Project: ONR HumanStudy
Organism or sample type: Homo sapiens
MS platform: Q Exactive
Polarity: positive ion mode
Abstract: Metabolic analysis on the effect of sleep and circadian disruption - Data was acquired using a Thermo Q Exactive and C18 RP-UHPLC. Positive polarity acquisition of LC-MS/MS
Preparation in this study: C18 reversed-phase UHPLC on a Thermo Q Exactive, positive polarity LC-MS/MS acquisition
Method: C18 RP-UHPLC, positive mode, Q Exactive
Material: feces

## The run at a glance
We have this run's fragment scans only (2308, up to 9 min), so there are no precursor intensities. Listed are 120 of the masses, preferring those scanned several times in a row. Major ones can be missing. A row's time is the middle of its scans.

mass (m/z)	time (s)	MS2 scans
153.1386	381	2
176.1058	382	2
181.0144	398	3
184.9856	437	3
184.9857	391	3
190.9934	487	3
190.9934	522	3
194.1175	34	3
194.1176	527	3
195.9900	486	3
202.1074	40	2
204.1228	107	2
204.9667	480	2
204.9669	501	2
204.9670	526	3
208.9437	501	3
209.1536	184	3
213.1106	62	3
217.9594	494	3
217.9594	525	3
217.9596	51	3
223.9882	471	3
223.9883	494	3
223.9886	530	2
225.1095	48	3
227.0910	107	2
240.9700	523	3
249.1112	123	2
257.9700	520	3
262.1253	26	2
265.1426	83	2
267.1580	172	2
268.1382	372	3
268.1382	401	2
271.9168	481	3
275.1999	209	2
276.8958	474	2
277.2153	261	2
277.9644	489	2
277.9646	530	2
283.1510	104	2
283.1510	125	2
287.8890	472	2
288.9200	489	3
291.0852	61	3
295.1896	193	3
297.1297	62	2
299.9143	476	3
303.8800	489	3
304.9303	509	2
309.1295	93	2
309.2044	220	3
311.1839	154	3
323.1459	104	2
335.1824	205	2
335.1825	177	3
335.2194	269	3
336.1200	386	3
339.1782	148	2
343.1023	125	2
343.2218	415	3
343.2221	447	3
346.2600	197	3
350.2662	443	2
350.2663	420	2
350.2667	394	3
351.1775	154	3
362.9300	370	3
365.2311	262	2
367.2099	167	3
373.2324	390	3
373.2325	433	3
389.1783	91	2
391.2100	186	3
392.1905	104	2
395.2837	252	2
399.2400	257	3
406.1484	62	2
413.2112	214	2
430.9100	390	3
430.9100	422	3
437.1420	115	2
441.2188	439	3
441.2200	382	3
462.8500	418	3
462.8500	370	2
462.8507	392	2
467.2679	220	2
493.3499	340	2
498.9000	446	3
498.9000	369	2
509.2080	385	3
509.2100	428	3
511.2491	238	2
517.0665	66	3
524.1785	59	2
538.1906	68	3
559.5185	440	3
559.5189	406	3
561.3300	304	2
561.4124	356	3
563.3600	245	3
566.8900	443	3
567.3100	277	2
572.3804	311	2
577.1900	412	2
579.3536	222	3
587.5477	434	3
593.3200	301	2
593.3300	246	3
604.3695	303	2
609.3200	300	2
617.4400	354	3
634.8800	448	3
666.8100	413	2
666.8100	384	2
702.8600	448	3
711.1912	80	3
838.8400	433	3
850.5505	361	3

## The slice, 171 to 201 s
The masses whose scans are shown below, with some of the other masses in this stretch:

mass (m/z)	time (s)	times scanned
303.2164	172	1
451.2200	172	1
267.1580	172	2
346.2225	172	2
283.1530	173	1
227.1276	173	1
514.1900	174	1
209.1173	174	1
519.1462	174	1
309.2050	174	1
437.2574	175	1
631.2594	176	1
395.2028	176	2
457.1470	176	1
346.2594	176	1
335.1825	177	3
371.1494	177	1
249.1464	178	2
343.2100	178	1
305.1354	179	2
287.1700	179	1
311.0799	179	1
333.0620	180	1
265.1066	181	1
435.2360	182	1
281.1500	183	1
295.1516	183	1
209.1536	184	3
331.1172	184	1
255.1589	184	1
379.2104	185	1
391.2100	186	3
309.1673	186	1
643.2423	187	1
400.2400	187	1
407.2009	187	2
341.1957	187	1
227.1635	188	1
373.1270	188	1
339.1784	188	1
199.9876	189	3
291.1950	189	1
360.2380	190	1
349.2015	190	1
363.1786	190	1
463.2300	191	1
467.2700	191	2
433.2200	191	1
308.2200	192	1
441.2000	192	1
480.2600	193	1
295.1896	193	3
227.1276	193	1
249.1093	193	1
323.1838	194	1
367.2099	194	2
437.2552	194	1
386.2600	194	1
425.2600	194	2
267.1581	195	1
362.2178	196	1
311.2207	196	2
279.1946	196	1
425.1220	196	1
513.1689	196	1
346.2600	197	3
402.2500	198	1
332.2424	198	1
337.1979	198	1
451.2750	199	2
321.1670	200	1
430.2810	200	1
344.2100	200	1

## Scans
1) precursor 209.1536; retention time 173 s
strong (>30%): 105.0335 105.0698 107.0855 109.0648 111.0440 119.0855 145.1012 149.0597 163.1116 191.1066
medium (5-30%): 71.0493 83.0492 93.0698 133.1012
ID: Likely formula C13H20O2 ([M+H]+, ion C13H21O2+).
Peak formulas, by exact mass:
71.0493 C4H7O+
83.0492 C5H7O+
93.0698 C7H9+
105.0335 C7H5O+
105.0698 C8H9+
107.0855 C8H11+
109.0648 C7H9O+
111.0440 C6H7O2+ (C7H14 lost)
119.0855 C9H11+ (C4H10O2 lost)
133.1012 C10H13+ (C3H8O2 lost)
145.1012 C11H13+
163.1116 C11H15O+ (C2H6O lost)

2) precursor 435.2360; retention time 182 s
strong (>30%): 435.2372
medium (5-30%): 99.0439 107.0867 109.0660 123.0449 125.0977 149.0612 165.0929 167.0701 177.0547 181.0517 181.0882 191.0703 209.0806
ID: By mass alone: 123.0449 C7H7O2+.

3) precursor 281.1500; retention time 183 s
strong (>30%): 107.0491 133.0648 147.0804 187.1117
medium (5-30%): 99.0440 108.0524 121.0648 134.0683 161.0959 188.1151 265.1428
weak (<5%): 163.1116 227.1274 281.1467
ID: Ranked ion formulas (unconfirmed): C14H21N2O4+ 0.39.

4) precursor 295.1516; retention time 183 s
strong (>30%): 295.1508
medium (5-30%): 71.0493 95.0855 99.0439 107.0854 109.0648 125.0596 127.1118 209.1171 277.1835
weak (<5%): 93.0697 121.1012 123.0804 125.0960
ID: Likely inorganic or metal-containing ion. This scan alone may not settle the call.

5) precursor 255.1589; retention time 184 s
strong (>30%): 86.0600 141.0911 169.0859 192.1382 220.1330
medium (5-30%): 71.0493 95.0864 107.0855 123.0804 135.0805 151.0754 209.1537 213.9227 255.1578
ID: Ion formula C14H23O4+; adduct and structure open.
Peak formulas, by exact mass:
71.0493 C4H7O+
95.0864 C7H11+
107.0855 C8H11+
135.0805 C9H11O+
141.0911 C8H13O2+
151.0754 C9H11O2+
169.0859 C9H13O3+ (C5H10O lost)
209.1537 C13H21O2+ (CH2O2 lost)
255.1578 C14H23O4+ precursor

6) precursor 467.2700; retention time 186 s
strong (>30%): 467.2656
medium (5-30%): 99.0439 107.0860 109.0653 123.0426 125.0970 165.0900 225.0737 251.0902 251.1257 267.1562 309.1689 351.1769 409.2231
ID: By mass alone: 109.0653 C7H9O+, 107.0860 C8H11+.

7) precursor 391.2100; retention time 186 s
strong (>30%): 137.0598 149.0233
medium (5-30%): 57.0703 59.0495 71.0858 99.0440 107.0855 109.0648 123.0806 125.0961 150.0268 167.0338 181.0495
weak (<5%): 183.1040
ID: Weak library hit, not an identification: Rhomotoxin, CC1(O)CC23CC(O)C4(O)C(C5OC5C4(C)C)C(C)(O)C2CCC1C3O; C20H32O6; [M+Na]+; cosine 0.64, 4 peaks. By mass alone: 107.0855 C8H11+, 71.0858 C5H11+, 59.0495 C3H7O+, 57.0703 C4H9+.

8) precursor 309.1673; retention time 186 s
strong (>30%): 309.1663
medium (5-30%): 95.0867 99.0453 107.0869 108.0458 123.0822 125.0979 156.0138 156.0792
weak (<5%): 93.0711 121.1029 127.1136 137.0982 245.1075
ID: No annotation.

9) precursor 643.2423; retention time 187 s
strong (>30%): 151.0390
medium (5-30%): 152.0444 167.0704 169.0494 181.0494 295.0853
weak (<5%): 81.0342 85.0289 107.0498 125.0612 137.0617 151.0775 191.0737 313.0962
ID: Ion formula C33H39O13+; adduct and structure open. Class: Tannins.
Peak formulas, by exact mass:
151.0390 C8H7O3+
167.0704 C9H11O3+
169.0494 C8H9O4+
181.0494 C9H9O4+

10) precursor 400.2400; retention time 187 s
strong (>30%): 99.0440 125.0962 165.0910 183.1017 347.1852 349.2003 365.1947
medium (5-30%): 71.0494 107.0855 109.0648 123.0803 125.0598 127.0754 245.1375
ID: By mass alone: 107.0855 C8H11+.

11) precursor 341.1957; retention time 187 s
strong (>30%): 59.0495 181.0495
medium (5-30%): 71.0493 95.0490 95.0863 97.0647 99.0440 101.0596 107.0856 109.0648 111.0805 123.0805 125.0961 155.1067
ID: Ion formula probably C18H29O6+. This ion alone may not settle the call.
Peak formulas, by exact mass:
59.0495 C3H7O+
71.0493 C4H7O+
95.0490 C6H7O+
95.0863 C7H11+
97.0647 C6H9O+
99.0440 C5H7O2+
101.0596 C5H9O2+
107.0856 C8H11+
109.0648 C7H9O+
111.0805 C7H11O+
155.1067 C9H15O2+
181.0495 C9H9O4+

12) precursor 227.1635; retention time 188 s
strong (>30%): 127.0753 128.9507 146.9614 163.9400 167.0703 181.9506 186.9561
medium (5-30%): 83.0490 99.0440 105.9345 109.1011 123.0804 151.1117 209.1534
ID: Ion formula C13H23O3+; adduct and structure open. This ion alone may not settle the call. Some main peaks are unassigned, so the spectrum may be mixed.

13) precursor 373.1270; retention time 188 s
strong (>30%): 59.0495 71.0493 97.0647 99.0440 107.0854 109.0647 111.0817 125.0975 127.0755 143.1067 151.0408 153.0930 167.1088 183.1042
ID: By mass alone: 107.0854 C8H11+, 59.0495 C3H7O+.

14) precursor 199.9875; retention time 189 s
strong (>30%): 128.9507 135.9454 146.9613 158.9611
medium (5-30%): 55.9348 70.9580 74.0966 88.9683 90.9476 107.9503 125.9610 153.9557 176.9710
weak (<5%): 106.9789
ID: Likely inorganic or metal-containing ion.

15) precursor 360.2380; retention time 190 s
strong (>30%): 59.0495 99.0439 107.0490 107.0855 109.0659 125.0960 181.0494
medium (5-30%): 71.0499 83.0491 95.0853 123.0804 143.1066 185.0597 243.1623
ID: Ion formula C18H34NO6+; adduct and structure open.
Peak formulas, by exact mass:
59.0495 C3H7O+
71.0499 C4H7O+
83.0491 C5H7O+
95.0853 C7H11+
99.0439 C5H7O2+
107.0490 C7H7O+
107.0855 C8H11+
143.1066 C8H15O2+
181.0494 C9H9O4+
185.0597 C12H9O2+
243.1623 C16H21NO+•

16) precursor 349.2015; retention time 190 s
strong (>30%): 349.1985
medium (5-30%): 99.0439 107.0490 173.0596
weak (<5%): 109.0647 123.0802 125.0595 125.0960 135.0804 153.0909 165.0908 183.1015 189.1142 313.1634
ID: Ion formula C20H29O5+; adduct and structure open. This scan alone may not settle the call.
Peak formulas, by exact mass:
99.0439 C5H7O2+
107.0490 C7H7O+
109.0647 C7H9O+
125.0595 C7H9O2+
135.0804 C9H11O+
153.0909 C9H13O2+
165.0908 C10H13O2+
173.0596 C11H9O2+
183.1015 C10H15O3+
349.1985 C20H29O5+ precursor

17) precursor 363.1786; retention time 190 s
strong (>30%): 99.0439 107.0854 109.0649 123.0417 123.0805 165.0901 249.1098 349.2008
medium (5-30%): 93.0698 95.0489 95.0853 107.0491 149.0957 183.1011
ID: Ion formula probably C18H28NaO6+. This ion alone may not settle the call.
Peak formulas, by exact mass:
93.0698 C7H9+
95.0489 C6H7O+
95.0853 C7H11+
99.0439 C5H7O2+
107.0491 C7H7O+
107.0854 C8H11+
109.0649 C7H9O+
123.0417 C5H8NaO2+
149.0957 C10H13O+
165.0901 C10H13O2+
183.1011 C10H15O3+
249.1098 C12H18NaO4+

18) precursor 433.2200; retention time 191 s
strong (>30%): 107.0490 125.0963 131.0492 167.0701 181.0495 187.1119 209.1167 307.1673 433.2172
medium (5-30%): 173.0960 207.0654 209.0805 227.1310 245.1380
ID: Ranked ion formulas (unconfirmed): C24H33O7+ 0.26.

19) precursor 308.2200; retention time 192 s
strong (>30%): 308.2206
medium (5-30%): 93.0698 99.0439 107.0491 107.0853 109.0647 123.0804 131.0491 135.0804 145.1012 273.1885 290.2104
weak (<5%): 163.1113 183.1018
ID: Ion formula probably C18H30NO3+. This scan alone may not settle the call.
Peak formulas, by exact mass:
93.0698 C7H9+
99.0439 C5H7O2+
107.0491 C7H7O+
107.0853 C8H11+
109.0647 C7H9O+
131.0491 C9H7O+
135.0804 C9H11O+
145.1012 C11H13+
163.1113 C11H15O+
183.1018 C10H15O3+
290.2104 C18H28NO2+ (H2O lost)
308.2206 C18H30NO3+ precursor

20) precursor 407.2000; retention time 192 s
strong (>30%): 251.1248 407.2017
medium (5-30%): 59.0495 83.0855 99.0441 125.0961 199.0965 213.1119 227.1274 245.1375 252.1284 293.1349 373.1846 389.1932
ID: Ranked ion formulas (unconfirmed): C17H31N2O9+ 0.15. By mass alone: 83.0855 C6H11+, 59.0495 C3H7O+.

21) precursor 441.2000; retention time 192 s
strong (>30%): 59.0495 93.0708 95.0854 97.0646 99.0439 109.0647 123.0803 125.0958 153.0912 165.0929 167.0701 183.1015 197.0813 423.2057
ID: Tentatively Diferuloyl putrescine, COc1cc(C=CC(=O)NCCCCNC(=O)C=Cc2ccc(O)c(OC)c2)ccc1O or a related isomer (C24H28N2O6, [M+H]+). This scan alone may not settle the call.
Chance of each structure for C24H28N2O6 [M+H]+:
Diferuloyl putrescine, COc1cc(C=CC(=O)NCCCCNC(=O)C=Cc2ccc(O)c(OC)c2)ccc1O (0.27)
COc1ccc(C=CC(=O)NCCCCNC(=O)C=Cc2ccc(OC)c(O)c2)cc1O (0.05)
not listed (0.68)
Peak formulas, by exact mass:
59.0495 C3H7O+
93.0708 C7H9+
95.0854 C7H11+
97.0646 C6H9O+
99.0439 C5H7O2+
109.0647 C7H9O+
153.0912 C9H13O2+
167.0701 C9H11O3+
183.1015 C10H15O3+
197.0813 C10H13O4+

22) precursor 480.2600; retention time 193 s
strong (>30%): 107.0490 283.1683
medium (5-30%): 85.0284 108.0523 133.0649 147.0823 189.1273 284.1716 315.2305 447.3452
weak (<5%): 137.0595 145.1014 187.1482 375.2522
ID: [M+NH4]+ of C25H34O8. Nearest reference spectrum 2-[1,7-bis(4-hydroxyphenyl)heptan-3-yloxy]-6-(hydroxymethyl)oxane-3,4,5-triol, OCC1OC(OC(CCCCc2ccc(O)cc2)CCc2ccc(O)cc2)C(O)C(O)C1O; the fit is partial, so an isomer is as likely. Compound class: Phenylpropanoids and polyketides > Diarylheptanoids.
Peak formulas, by exact mass:
85.0284 C4H5O2+
107.0490 C7H7O+
133.0649 C9H9O+
189.1273 C13H17O+
283.1683 C19H23O2+

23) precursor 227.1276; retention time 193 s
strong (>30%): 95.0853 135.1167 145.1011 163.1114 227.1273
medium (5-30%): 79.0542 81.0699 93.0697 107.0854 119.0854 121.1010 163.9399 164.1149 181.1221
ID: Ion formula C12H19O4+; adduct and structure open.
Peak formulas, by exact mass:
79.0542 C6H7+
81.0699 C6H9+
93.0697 C7H9+
95.0853 C7H11+
107.0854 C8H11+
119.0854 C9H11+
121.1010 C9H13+
135.1167 C10H15+ (C2H4O4 lost)
145.1011 C11H13+
163.1114 C11H15O+ (CH2O2 + H2O lost)
181.1221 C11H17O2+ (CH2O2 lost)
227.1273 C12H19O4+ precursor

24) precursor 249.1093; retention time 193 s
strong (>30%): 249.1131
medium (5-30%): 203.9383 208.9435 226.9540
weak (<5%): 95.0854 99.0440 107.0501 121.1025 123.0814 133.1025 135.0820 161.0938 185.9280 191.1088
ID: By mass alone: 107.0501 C7H7O+, 95.0854 C7H11+.

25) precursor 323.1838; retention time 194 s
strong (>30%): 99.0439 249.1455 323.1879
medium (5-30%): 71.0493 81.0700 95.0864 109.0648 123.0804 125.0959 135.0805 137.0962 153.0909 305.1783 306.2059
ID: By mass alone: 95.0864 C7H11+, 81.0700 C6H9+.

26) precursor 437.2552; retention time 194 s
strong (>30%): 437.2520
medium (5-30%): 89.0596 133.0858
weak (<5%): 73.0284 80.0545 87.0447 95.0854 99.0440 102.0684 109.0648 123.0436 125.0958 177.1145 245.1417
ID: By mass alone: 95.0854 C7H11+, 89.0596 C4H9O2+, 87.0447 C4H7O2+, 73.0284 C3H5O2+. Often a marker: 89.0596 (polyethylene glycol unit); isomers are possible.

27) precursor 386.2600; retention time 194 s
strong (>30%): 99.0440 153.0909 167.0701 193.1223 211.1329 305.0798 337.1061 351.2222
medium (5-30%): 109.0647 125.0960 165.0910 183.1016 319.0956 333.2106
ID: Precursor loses H2O + NH3 to 351.2222.

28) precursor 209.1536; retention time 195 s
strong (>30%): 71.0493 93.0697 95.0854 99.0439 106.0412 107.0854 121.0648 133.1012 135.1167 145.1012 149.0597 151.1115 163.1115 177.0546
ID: Likely formula C13H20O2 ([M+H]+, ion C13H21O2+).
Chance of each structure for C13H20O2 [M+H]+:
CC(=O)C=CC12OC1(C)CCCC2(C)C (0.16)
ethyl 2-(3,3-dimethyl-2-bicyclo[2.2.1]heptanylidene)acetate, CCOC(=O)C=C1C2CCC(C2)C1(C)C (0.04)
not listed (0.80)
Peak formulas, by exact mass:
71.0493 C4H7O+
93.0697 C7H9+
95.0854 C7H11+
99.0439 C5H7O2+
106.0412 C7H6O+•
107.0854 C8H11+
121.0648 C8H9O+ (C5H12O lost)
133.1012 C10H13+ (C3H8O2 lost)
135.1167 C10H15+ (C3H6O2 lost)
145.1012 C11H13+
151.1115 C10H15O+ (C3H6O lost)
163.1115 C11H15O+ (C2H6O lost)

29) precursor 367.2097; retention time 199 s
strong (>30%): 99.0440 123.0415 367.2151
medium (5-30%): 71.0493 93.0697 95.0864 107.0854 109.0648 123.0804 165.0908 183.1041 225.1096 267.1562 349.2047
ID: By mass alone: 107.0854 C8H11+, 95.0864 C7H11+, 93.0697 C7H9+.

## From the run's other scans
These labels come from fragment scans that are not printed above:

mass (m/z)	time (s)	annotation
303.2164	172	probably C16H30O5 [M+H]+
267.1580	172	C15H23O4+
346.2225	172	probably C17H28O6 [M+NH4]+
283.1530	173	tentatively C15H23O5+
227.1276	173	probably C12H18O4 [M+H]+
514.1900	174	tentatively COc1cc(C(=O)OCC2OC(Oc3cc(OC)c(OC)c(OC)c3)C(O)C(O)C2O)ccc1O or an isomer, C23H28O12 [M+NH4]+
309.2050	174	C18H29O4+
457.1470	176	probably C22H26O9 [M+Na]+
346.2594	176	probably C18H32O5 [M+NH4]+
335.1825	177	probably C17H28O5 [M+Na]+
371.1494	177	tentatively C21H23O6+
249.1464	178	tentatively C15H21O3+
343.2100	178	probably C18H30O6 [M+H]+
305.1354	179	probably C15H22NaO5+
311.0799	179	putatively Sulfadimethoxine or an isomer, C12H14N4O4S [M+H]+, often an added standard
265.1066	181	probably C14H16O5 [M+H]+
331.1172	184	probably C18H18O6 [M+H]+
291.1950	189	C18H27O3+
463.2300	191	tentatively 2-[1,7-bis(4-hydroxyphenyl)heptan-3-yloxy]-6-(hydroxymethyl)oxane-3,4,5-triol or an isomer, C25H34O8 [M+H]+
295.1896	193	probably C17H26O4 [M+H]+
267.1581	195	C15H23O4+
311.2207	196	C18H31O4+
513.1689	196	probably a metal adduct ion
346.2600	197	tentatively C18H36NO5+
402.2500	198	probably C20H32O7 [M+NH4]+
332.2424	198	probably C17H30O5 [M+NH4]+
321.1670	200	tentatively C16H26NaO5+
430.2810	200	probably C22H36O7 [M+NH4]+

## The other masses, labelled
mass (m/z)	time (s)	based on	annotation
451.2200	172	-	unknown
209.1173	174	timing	probably [M+H-H2O]+ of the molecule that gives 227.1276 (C12H18O4)
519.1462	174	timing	probably [M+Na]+ of the molecule that gives 514.1900 (C23H28O12)
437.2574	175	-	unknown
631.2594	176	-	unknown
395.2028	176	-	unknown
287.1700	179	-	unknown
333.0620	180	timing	probably [M+Na]+ of the molecule that gives 311.0799 (putatively Sulfadimethoxine or an isomer), often an added standard
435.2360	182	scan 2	unknown
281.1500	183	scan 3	unknown
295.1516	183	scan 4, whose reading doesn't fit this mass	unknown
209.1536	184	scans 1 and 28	probably C13H20O2 [M+H]+
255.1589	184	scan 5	C14H23O4+
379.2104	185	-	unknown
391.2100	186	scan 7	unknown
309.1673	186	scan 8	unknown
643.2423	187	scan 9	C33H39O13+
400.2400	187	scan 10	unknown
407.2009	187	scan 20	unknown
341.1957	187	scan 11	tentatively C18H29O6+
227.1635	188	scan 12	probably C13H23O3+ (the spectrum may be mixed)
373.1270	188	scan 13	unknown
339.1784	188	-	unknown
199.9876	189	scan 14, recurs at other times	probably an inorganic or metal-containing ion (perhaps background, or a peak's tail)
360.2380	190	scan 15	C18H34NO6+
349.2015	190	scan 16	probably C20H29O5+
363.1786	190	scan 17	tentatively C18H28NaO6+
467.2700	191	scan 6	unknown
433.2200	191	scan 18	unknown
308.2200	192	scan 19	tentatively C18H30NO3+
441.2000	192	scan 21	tentatively Diferuloyl putrescine or an isomer, C24H28N2O6 [M+H]+
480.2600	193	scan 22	tentatively 2-[1,7-bis(4-hydroxyphenyl)heptan-3-yloxy]-6-(hydroxymethyl)oxane-3,4,5-triol or an isomer, C25H34O8 [M+NH4]+
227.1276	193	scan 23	C12H19O4+
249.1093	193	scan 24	unknown
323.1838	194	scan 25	unknown
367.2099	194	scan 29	unknown
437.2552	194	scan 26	unknown
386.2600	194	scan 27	unknown
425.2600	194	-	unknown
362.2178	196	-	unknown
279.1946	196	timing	probably [M+H-2H2O]+ of the molecule that gives 332.2424 (C17H30O5)
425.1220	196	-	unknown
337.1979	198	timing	probably [M+Na]+ of the molecule that gives 332.2424 (C17H30O5)
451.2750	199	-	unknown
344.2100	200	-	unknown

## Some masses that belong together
- At 173 s, 2 masses probably come from one molecule, C12H18O4: 227.1276 [M+H]+ and 209.1173 [M+H-H2O]+.
- At 174 s, 2 masses probably come from one molecule, tentatively COc1cc(C(=O)OCC2OC(Oc3cc(OC)c(OC)c(OC)c3)C(O)C(O)C2O)ccc1O or an isomer (C23H28O12): 514.1900 [M+NH4]+ and 519.1462 [M+Na]+.
- At 179 s, 2 masses probably come from one molecule, putatively Sulfadimethoxine or an isomer (C12H14N4O4S), often an added standard: 311.0799 [M+H]+ and 333.0620 [M+Na]+.
- At 198 s, 3 masses probably come from one molecule, C17H30O5: 332.2424 [M+NH4]+, 337.1979 [M+Na]+ and 279.1946 [M+H-2H2O]+.